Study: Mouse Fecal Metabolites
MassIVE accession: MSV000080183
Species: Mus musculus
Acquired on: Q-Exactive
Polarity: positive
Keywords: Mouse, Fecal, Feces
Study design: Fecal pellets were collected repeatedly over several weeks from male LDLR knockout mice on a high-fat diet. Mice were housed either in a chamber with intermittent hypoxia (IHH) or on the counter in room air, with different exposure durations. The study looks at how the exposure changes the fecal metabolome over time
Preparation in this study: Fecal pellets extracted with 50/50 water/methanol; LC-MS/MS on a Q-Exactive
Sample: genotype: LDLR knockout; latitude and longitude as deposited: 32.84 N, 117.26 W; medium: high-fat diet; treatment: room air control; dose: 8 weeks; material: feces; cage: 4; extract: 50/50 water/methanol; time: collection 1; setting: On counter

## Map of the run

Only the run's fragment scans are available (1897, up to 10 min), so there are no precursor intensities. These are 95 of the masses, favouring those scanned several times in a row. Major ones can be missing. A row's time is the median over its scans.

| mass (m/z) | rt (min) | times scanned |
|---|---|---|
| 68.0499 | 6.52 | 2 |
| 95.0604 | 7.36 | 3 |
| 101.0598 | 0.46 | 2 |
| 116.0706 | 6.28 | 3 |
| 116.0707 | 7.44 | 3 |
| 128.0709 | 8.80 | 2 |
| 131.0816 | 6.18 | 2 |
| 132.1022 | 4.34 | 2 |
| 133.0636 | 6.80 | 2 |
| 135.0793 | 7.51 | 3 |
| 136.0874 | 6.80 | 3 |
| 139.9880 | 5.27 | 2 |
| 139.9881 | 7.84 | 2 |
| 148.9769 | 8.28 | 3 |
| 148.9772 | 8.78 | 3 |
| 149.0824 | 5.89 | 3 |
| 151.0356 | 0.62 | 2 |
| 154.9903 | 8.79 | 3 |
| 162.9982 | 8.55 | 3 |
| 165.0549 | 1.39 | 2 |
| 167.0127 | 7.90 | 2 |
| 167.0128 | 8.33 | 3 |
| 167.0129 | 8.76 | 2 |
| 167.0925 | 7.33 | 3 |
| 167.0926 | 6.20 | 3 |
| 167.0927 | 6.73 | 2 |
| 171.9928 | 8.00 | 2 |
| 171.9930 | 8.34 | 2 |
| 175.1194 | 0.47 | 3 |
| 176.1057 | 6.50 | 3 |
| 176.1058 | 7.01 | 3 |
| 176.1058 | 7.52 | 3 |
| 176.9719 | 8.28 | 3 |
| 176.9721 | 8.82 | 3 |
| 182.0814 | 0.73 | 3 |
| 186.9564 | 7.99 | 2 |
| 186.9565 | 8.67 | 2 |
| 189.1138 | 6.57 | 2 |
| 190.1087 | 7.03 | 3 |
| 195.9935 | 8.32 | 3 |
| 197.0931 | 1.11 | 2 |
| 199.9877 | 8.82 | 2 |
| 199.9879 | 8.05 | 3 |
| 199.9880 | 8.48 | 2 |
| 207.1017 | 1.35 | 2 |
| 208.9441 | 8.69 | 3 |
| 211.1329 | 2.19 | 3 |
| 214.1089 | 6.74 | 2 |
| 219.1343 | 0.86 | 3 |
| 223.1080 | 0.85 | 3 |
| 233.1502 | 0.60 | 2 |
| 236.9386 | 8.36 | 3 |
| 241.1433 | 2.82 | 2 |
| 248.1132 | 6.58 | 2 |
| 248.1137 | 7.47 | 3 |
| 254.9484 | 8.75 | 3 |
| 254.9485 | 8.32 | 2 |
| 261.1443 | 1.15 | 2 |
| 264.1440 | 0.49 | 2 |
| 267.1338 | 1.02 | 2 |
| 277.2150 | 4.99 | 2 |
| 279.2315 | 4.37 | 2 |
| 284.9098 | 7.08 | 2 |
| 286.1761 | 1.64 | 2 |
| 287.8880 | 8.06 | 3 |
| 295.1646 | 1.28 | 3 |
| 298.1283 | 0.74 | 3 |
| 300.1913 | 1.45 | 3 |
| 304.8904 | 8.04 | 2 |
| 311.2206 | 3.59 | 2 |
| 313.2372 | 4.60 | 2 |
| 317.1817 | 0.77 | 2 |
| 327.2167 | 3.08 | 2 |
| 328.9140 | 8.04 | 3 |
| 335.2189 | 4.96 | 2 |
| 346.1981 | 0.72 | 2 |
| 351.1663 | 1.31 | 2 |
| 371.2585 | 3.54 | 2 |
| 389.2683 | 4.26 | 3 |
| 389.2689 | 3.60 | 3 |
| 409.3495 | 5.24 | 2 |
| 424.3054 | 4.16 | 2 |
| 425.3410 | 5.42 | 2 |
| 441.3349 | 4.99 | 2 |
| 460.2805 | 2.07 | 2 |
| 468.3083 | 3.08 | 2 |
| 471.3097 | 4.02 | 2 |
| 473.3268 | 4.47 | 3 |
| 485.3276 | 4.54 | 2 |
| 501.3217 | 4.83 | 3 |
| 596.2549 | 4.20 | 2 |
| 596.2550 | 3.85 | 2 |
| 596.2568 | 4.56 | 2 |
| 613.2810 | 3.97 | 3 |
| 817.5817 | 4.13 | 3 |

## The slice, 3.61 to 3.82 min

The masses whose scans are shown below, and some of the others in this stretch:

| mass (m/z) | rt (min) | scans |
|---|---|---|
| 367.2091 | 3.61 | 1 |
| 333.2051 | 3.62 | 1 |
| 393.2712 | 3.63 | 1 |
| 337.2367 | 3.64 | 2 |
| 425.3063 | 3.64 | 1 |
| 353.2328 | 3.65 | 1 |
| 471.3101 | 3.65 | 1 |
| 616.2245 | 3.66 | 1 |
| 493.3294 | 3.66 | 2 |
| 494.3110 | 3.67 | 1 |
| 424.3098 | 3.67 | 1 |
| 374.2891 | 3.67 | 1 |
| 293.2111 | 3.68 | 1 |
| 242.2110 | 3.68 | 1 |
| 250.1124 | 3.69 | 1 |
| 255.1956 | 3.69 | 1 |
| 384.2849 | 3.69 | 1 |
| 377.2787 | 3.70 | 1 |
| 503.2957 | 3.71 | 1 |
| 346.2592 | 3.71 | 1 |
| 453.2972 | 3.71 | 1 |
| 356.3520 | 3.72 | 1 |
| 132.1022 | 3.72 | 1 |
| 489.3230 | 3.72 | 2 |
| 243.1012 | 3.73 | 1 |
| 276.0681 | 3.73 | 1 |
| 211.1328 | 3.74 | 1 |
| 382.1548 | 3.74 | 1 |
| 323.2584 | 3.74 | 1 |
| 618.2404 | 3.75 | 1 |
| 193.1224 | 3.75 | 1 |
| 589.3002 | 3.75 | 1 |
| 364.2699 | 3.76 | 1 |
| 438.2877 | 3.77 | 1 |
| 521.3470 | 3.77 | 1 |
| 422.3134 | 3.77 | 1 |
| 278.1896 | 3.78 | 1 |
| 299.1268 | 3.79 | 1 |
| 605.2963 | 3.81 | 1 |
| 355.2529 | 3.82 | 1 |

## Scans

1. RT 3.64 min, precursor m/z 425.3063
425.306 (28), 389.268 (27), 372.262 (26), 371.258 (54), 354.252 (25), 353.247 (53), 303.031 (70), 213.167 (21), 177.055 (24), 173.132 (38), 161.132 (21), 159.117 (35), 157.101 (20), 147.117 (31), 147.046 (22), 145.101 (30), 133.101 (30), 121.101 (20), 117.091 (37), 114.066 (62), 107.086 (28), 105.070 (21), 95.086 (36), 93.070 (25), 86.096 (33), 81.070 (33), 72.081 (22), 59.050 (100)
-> Best ion formula, uncertain: C24H42NO5+. The selected precursor is its M+1 isotope peak. Confidence 0.82.

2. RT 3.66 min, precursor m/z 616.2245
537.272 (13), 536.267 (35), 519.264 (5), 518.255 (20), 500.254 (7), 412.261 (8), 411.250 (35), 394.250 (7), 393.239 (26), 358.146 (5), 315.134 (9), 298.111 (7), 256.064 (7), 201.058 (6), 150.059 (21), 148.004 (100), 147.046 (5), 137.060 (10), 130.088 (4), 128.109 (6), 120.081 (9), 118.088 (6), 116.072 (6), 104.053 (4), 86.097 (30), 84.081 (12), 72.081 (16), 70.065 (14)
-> Likely formula C26H43NO10S2 ([M+Na]+, ion C26H43NNaO10S2+). Confidence 0.95.
Peaks: 70.065 C4H8N+; 72.081 C4H10N+; 84.081 C5H10N+; 86.097 C5H12N+; 116.072 C5H10NO2+; 118.088 C5H12NO2+; 120.081 C8H10N+; 130.088 C6H12NO2+; 137.060 C8H9O2+; 150.059 C5H12NO2S+; 201.058 C9H13O3S+; 256.064 C11H14NO4S+; 411.250 C24H36NaO4+; 518.255 C26H41NNaO6S+; 519.264 C25H43O9S+; 536.267 C26H43NNaO7S+

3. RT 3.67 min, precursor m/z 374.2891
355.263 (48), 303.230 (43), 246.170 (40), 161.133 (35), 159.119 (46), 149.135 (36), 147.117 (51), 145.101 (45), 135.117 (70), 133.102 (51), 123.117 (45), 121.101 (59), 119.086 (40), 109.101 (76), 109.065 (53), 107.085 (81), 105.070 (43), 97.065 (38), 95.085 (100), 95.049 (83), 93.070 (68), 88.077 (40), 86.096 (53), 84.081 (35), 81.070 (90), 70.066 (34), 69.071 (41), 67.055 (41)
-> Best ion formula, uncertain: C20H40NO5+. Confidence 0.82.
Peaks: 67.055 C5H7+; 69.071 C5H9+; 81.070 C6H9+; 93.070 C7H9+; 95.049 C6H7O+; 95.085 C7H11+; 97.065 C6H9O+; 105.070 C8H9+; 107.085 C8H11+; 109.065 C7H9O+; 109.101 C8H13+; 119.086 C9H11+; 123.117 C9H15+; 133.102 C10H13+; 135.117 C10H15+; 145.101 C11H13+; 147.117 C11H15+; 161.133 C12H17+; 246.170 C12H24NO4+; 303.230 C20H31O2+

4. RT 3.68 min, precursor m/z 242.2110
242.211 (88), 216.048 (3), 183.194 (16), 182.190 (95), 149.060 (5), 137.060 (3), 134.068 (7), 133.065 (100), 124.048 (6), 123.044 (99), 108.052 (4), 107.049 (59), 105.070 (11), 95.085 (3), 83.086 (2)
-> Likely formula C14H27NO2 ([M+H]+, ion C14H28NO2+).

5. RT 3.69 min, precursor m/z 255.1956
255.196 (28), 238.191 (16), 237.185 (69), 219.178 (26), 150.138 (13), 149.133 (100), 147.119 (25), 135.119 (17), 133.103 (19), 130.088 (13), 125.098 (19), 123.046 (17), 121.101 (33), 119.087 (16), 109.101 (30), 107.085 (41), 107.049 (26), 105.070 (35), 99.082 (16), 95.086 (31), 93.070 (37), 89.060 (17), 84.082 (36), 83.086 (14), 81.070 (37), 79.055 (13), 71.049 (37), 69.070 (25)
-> Precursor loses H2O to 237.185. Low-mass fragments fit 149.133 C11H17+, 109.101 C8H13+, 107.085 C8H11+, 99.082 C6H11O+, 95.086 C7H11+, 93.070 C7H9+, 89.060 C4H9O2+, 83.086 C6H11+, 81.070 C6H9+, 79.055 C6H7+, 69.070 C5H9+. Possible markers: 89.060 (polyethylene glycol unit).

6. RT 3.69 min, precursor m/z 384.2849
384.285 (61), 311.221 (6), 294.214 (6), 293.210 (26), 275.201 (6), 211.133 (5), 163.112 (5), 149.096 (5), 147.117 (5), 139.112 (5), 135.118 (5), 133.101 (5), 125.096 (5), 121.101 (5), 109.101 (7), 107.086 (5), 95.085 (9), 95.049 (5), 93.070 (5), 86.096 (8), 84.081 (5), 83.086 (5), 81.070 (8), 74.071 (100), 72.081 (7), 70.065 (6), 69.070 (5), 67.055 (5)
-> Best ion formula, uncertain: C20H38N3O4+. Confidence 0.50.
Peaks: 67.055 C5H7+; 69.070 C5H9+; 70.065 C4H8N+; 72.081 C4H10N+; 81.070 C6H9+; 83.086 C6H11+; 84.081 C5H10N+; 86.096 C5H12N+; 93.070 C7H9+; 95.049 C6H7O+; 95.085 C7H11+; 107.086 C8H11+; 109.101 C8H13+; 125.096 C8H13O+; 133.101 C10H13+; 139.112 C9H15O+; 147.117 C11H15+; 149.096 C10H13O+; 163.112 C11H15O+; 211.133 C12H19O3+; 275.201 C18H27O2+; 311.221 C18H31O4+; 384.285 precursor

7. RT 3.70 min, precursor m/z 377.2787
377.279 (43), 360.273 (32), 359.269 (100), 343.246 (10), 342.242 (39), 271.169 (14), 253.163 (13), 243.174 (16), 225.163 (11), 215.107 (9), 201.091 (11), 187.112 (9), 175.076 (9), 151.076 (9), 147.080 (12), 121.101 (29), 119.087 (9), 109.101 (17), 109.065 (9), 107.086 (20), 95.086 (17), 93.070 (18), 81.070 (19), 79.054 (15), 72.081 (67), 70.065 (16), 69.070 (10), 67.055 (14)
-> Likely formula C22H36N2O3 ([M+H]+, ion C22H37N2O3+). Confidence 0.94.
Peaks: 67.055 C5H7+; 69.070 C5H9+; 70.065 C4H8N+; 72.081 C4H10N+; 79.054 C6H7+; 81.070 C6H9+; 93.070 C7H9+; 95.086 C7H11+; 107.086 C8H11+; 109.065 C7H9O+; 109.101 C8H13+; 119.087 C9H11+; 147.080 C10H11O+; 151.076 C9H11O2+; 175.076 C11H11O2+; 187.112 C13H15O+; 201.091 C13H13O2+; 243.174 C17H23O+; 342.242 C22H32NO2+; 359.269 C22H35N2O2+; 377.279 precursor

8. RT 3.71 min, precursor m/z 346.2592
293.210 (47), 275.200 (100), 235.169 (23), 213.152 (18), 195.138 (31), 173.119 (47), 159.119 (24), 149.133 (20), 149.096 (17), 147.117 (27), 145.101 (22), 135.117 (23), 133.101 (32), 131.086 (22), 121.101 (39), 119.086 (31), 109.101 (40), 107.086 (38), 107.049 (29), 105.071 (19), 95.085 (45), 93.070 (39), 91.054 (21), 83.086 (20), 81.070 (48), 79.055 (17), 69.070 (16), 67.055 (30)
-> Composition C18H36NO5+; not identified further. Confidence 1.00.
Peaks: 67.055 C5H7+; 69.070 C5H9+; 79.055 C6H7+; 81.070 C6H9+; 83.086 C6H11+; 91.054 C7H7+; 93.070 C7H9+; 95.085 C7H11+; 105.071 C8H9+; 107.049 C7H7O+; 107.086 C8H11+; 109.101 C8H13+; 119.086 C9H11+; 131.086 C10H11+; 133.101 C10H13+; 135.117 C10H15+; 145.101 C11H13+; 147.117 C11H15+; 149.096 C10H13O+; 149.133 C11H17+; 235.169 C15H23O2+; 275.200 C18H27O2+; 293.210 C18H29O3+

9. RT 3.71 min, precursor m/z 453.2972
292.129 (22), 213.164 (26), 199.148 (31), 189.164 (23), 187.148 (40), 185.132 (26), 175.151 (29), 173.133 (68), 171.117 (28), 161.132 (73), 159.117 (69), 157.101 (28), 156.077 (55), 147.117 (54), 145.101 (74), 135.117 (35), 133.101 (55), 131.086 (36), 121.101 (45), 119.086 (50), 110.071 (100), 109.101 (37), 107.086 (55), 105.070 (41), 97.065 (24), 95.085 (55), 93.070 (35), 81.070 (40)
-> Low-mass fragments fit 173.133 C13H17+, 161.132 C12H17+, 159.117 C12H15+, 147.117 C11H15+, 145.101 C11H13+, 135.117 C10H15+, 133.101 C10H13+, 131.086 C10H11+, 119.086 C9H11+, 109.101 C8H13+, 107.086 C8H11+, 105.070 C8H9+, 95.085 C7H11+, 93.070 C7H9+, 81.070 C6H9+.

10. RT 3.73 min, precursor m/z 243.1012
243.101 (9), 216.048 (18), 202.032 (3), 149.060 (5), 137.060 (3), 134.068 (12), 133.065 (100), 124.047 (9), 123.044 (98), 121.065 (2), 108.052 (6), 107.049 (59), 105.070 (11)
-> Neutral formula C15H14O3 ([M+H]+); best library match Equol, SMILES Oc1ccc(C2COc3cc(O)ccc3C2)cc1.
Peaks: 105.070 C8H9+; 107.049 C7H7O+ hydroxybenzyl; 121.065 C8H9O+; 123.044 C7H7O2+; 133.065 C9H9O+; 137.060 C8H9O2+; 149.060 C9H9O2+ (piece *C1COc2cc(O)ccc2C1); 243.101 precursor

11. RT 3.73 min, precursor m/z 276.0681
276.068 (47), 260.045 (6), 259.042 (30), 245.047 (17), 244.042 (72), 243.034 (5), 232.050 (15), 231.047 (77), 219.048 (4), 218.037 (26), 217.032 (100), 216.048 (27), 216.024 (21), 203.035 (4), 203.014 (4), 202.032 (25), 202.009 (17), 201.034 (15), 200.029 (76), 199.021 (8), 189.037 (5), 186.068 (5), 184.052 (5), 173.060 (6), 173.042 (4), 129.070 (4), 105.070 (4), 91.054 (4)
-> Composition C14H14NO3S+; not identified further. Confidence 0.90.
Peaks: 173.060 C11H9O2+; 189.037 C11H9OS+; 199.021 C12H7OS+; 216.048 C12H10NOS+; 217.032 C12H9O2S+; 231.047 C13H11O2S+; 244.042 C13H10NO2S+; 259.042 C14H11O3S+; 276.068 precursor

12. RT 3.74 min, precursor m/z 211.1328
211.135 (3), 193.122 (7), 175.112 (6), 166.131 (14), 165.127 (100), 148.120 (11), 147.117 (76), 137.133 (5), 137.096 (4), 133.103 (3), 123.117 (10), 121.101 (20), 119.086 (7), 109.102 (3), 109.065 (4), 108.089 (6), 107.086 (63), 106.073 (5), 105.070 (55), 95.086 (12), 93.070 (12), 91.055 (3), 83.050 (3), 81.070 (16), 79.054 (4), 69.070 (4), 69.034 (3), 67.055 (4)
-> Likely formula C12H18O3 ([M+H]+, ion C12H19O3+). Confidence 0.76.
Peaks: 69.070 C5H9+; 81.070 C6H9+; 93.070 C7H9+; 95.086 C7H11+; 105.070 C8H9+; 107.086 C8H11+; 109.065 C7H9O+; 119.086 C9H11+; 123.117 C9H15+; 137.133 C10H17+; 147.117 C11H15+; 165.127 C11H17O+; 175.112 C12H15O+; 193.122 C12H17O2+; 211.135 precursor

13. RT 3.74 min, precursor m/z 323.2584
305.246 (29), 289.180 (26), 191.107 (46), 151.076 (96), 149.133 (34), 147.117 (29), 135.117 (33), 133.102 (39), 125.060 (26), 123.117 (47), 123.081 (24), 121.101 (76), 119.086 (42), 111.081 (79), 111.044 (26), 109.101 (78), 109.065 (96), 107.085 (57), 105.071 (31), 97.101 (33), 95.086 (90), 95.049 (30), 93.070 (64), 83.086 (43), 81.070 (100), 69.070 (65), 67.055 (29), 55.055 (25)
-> Low-mass fragments fit 149.133 C11H17+, 147.117 C11H15+, 135.117 C10H15+, 133.102 C10H13+, 123.117 C9H15+, 119.086 C9H11+, 109.101 C8H13+, 107.085 C8H11+, 105.071 C8H9+, 97.101 C7H13+, 95.086 C7H11+, 93.070 C7H9+, 83.086 C6H11+, 81.070 C6H9+, 69.070 C5H9+, 67.055 C5H7+, 55.055 C4H7+.

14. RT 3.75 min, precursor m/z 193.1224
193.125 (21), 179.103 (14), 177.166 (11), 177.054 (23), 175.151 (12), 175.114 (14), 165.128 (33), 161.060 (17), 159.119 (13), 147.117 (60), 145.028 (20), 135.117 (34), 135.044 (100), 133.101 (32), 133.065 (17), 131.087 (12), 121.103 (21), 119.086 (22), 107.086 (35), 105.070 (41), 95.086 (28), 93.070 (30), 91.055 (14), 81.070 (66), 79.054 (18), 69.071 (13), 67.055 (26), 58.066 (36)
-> Comes out with scan 12, and the two masses fit one molecule, C12H18O3, as [M+H]+ there and [M+H-H2O]+ here. The ion is then C12H17O2+.
Peaks: 67.055 C5H7+; 69.071 C5H9+; 79.054 C6H7+; 81.070 C6H9+; 91.055 C7H7+; 93.070 C7H9+; 95.086 C7H11+; 105.070 C8H9+; 107.086 C8H11+; 119.086 C9H11+; 133.065 C9H9O+; 133.101 C10H13+; 135.044 C8H7O2+; 135.117 C10H15+; 147.117 C11H15+; 165.128 C11H17O+

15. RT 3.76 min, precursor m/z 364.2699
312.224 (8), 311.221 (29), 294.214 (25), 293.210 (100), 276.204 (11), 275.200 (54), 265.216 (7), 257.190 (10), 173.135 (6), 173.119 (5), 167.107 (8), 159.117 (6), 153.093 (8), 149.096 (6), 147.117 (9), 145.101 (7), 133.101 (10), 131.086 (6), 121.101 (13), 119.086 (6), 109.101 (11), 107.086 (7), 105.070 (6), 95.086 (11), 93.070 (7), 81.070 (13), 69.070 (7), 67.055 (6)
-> Likely formula C18H34O6 ([M+NH4]+, ion C18H38NO6+). Confidence 0.97.
Peaks: 67.055 C5H7+; 69.070 C5H9+; 81.070 C6H9+; 93.070 C7H9+; 95.086 C7H11+; 105.070 C8H9+; 107.086 C8H11+; 109.101 C8H13+; 119.086 C9H11+; 131.086 C10H11+; 133.101 C10H13+; 145.101 C11H13+; 147.117 C11H15+; 149.096 C10H13O+; 159.117 C12H15+; 167.107 C10H15O2+; 265.216 C17H29O2+; 275.200 C18H27O2+; 293.210 C18H29O3+; 311.221 C18H31O4+
Candidates for C18H34O6 [M+NH4]+, with the chance of each: Phloionic acid, O=C(O)CCCCCCCC(O)C(O)CCCCCCCC(=O)O, p=0.46; none of these, p=0.54

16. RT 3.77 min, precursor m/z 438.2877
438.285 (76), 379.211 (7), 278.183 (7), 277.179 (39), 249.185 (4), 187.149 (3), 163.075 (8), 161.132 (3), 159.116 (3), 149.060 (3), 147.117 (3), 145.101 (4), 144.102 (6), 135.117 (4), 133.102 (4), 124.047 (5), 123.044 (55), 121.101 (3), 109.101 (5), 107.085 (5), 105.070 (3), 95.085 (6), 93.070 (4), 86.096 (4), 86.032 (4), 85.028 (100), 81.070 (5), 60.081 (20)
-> Likely formula C24H39NO6 ([M+H]+, ion C24H40NO6+). Confidence 0.89.
Peaks: 60.081 C3H10N+; 81.070 C6H9+; 85.028 C4H5O2+; 86.096 C5H12N+; 95.085 C7H11+; 107.085 C8H11+; 109.101 C8H13+; 123.044 C7H7O2+; 144.102 C7H14NO2+; 145.101 C11H13+; 163.075 C10H11O2+; 249.185 C16H25O2+; 277.179 C17H25O3+; 379.211 C21H31O6+; 438.285 precursor
Candidates for C24H39NO6 [M+H]+, with the chance of each: C[N+](C)(C)CC(CC(=O)[O-])OC(=O)CCCCCCCCCCc1cc(O)cc(O)c1 (in silico), p=0.12; none of these, p=0.88

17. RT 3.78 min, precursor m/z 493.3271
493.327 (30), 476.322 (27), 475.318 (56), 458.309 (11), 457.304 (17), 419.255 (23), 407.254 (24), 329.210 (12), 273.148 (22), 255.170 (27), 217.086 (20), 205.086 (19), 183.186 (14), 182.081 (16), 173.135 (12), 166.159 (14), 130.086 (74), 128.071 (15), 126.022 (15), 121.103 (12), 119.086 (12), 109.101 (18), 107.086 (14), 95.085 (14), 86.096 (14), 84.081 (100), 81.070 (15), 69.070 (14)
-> Likely formula C27H44N2O6 ([M+H]+, ion C27H45N2O6+). Confidence 0.76.
Peaks: 69.070 C5H9+; 81.070 C6H9+; 84.081 C5H10N+; 86.096 C5H12N+; 95.085 C7H11+; 107.086 C8H11+; 109.101 C8H13+; 119.086 C9H11+; 128.071 C6H10NO2+; 130.086 C6H12NO2+; 166.159 C11H20N+; 182.081 C9H12NO3+; 183.186 C11H23N2+; 205.086 C12H13O3+; 217.086 C13H13O3+; 255.170 C13H23N2O3+; 273.148 C17H21O3+; 329.210 C21H29O3+; 407.254 C22H35N2O5+; 419.255 C23H35N2O5+; 457.304 C27H41N2O4+; 475.318 C27H43N2O5+; 493.327 precursor

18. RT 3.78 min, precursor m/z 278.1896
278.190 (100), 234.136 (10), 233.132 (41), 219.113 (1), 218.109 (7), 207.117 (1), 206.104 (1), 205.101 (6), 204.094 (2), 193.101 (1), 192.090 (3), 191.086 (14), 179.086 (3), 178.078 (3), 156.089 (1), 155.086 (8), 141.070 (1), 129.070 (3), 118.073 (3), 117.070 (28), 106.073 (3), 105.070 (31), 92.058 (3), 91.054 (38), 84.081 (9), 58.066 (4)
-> [M+H]+ of Amitriptyline (C20H23N); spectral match. c1ccc2c(c1)CCc1ccccc1C2=CCCN(C)C.
Peaks: 58.066 C3H8N+ dimethyliminium; 84.081 C5H10N+; 91.054 C7H7+ benzyl/tropylium; 105.070 C8H9+; 117.070 C9H9+; 129.070 C10H9+; 141.070 C11H9+; 155.086 C12H11+; 179.086 C14H11+; 191.086 C15H11+; 193.101 C15H13+; 205.101 C16H13+ (piece *C=C1c2ccccc2CCc2ccccc21); 207.117 C16H15+ (piece *C=C1c2ccccc2CCc2ccccc21); 233.132 C18H17+; 278.190 precursor

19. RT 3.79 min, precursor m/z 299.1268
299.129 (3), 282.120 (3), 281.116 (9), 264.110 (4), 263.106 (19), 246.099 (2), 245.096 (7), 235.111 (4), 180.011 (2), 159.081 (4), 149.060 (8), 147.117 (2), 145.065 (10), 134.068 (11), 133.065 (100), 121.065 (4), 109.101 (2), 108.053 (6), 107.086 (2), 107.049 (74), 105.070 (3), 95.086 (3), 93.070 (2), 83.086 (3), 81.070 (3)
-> Neutral formula C18H18O4 ([M+H]+); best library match Enterolactone, SMILES O=C1OCC(Cc2cccc(O)c2)C1Cc1cccc(O)c1.
Peaks: 105.070 C8H9+; 107.049 C7H7O+ (piece *Cc1cccc(O)c1); 121.065 C8H9O+; 133.065 C9H9O+; 145.065 C10H9O+; 149.060 C9H9O2+; 159.081 C11H11O+; 235.111 C17H15O+; 245.096 C18H13O+; 263.106 C18H15O2+; 281.116 C18H17O3+; 299.129 precursor

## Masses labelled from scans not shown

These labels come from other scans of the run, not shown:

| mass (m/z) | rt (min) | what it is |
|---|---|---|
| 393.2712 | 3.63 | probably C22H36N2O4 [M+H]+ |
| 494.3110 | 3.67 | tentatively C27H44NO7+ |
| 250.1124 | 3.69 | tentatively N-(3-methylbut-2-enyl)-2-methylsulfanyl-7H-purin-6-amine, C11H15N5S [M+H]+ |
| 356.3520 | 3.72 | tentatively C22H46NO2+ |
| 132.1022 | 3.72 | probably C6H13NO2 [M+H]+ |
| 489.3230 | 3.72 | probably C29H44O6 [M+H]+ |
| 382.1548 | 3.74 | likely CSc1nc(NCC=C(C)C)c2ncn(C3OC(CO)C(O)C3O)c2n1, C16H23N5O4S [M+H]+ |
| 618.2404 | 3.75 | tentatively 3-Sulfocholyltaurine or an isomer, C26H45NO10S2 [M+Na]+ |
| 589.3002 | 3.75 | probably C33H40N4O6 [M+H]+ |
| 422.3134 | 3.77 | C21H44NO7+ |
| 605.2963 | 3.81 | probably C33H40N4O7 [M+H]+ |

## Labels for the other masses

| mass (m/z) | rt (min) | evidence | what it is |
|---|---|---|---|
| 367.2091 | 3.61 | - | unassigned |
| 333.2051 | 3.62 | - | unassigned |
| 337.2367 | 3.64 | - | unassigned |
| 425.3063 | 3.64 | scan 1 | perhaps an isotope peak of C24H42NO5+ |
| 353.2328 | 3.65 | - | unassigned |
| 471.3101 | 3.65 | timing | probably [M+H-H2O]+ of the molecule that gives 489.3230 (C29H44O6) |
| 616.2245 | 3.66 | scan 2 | probably C26H43NO10S2 [M+Na]+ |
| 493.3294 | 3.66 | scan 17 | probably C27H44N2O6 [M+H]+ |
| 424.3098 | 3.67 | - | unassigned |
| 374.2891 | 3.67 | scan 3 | tentatively C20H40NO5+ |
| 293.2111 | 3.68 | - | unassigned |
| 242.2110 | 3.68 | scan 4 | probably C14H27NO2 [M+H]+ |
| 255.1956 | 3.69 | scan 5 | unassigned |
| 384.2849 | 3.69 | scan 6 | tentatively C20H38N3O4+ |
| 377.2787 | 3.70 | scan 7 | probably C22H36N2O3 [M+H]+ |
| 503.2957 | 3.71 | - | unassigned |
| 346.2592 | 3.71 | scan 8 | C18H36NO5+ |
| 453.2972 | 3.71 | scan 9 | unassigned |
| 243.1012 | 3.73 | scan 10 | putatively Equol, C15H14O3 [M+H]+ |
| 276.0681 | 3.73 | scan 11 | C14H14NO3S+ |
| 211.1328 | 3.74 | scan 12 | probably C12H18O3 [M+H]+ |
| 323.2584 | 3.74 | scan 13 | unassigned |
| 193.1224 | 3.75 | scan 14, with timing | probably [M+H-H2O]+ of the molecule that gives 211.1328 (C12H18O3) |
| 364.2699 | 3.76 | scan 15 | probably C18H34O6 [M+NH4]+ |
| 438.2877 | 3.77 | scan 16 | probably C24H39NO6 [M+H]+ |
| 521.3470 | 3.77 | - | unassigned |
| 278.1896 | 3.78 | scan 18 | putatively Amitriptyline, C20H23N [M+H]+ |
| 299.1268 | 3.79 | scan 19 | putatively Enterolactone, C18H18O4 [M+H]+ |
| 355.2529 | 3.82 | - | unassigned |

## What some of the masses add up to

- At 3.72 min, 2 masses probably come from one molecule, C29H44O6: 489.3230 [M+H]+ and 471.3101 [M+H-H2O]+.
- At 3.74 min, 2 masses probably come from one molecule, C12H18O3: 211.1328 [M+H]+ and 193.1224 [M+H-H2O]+.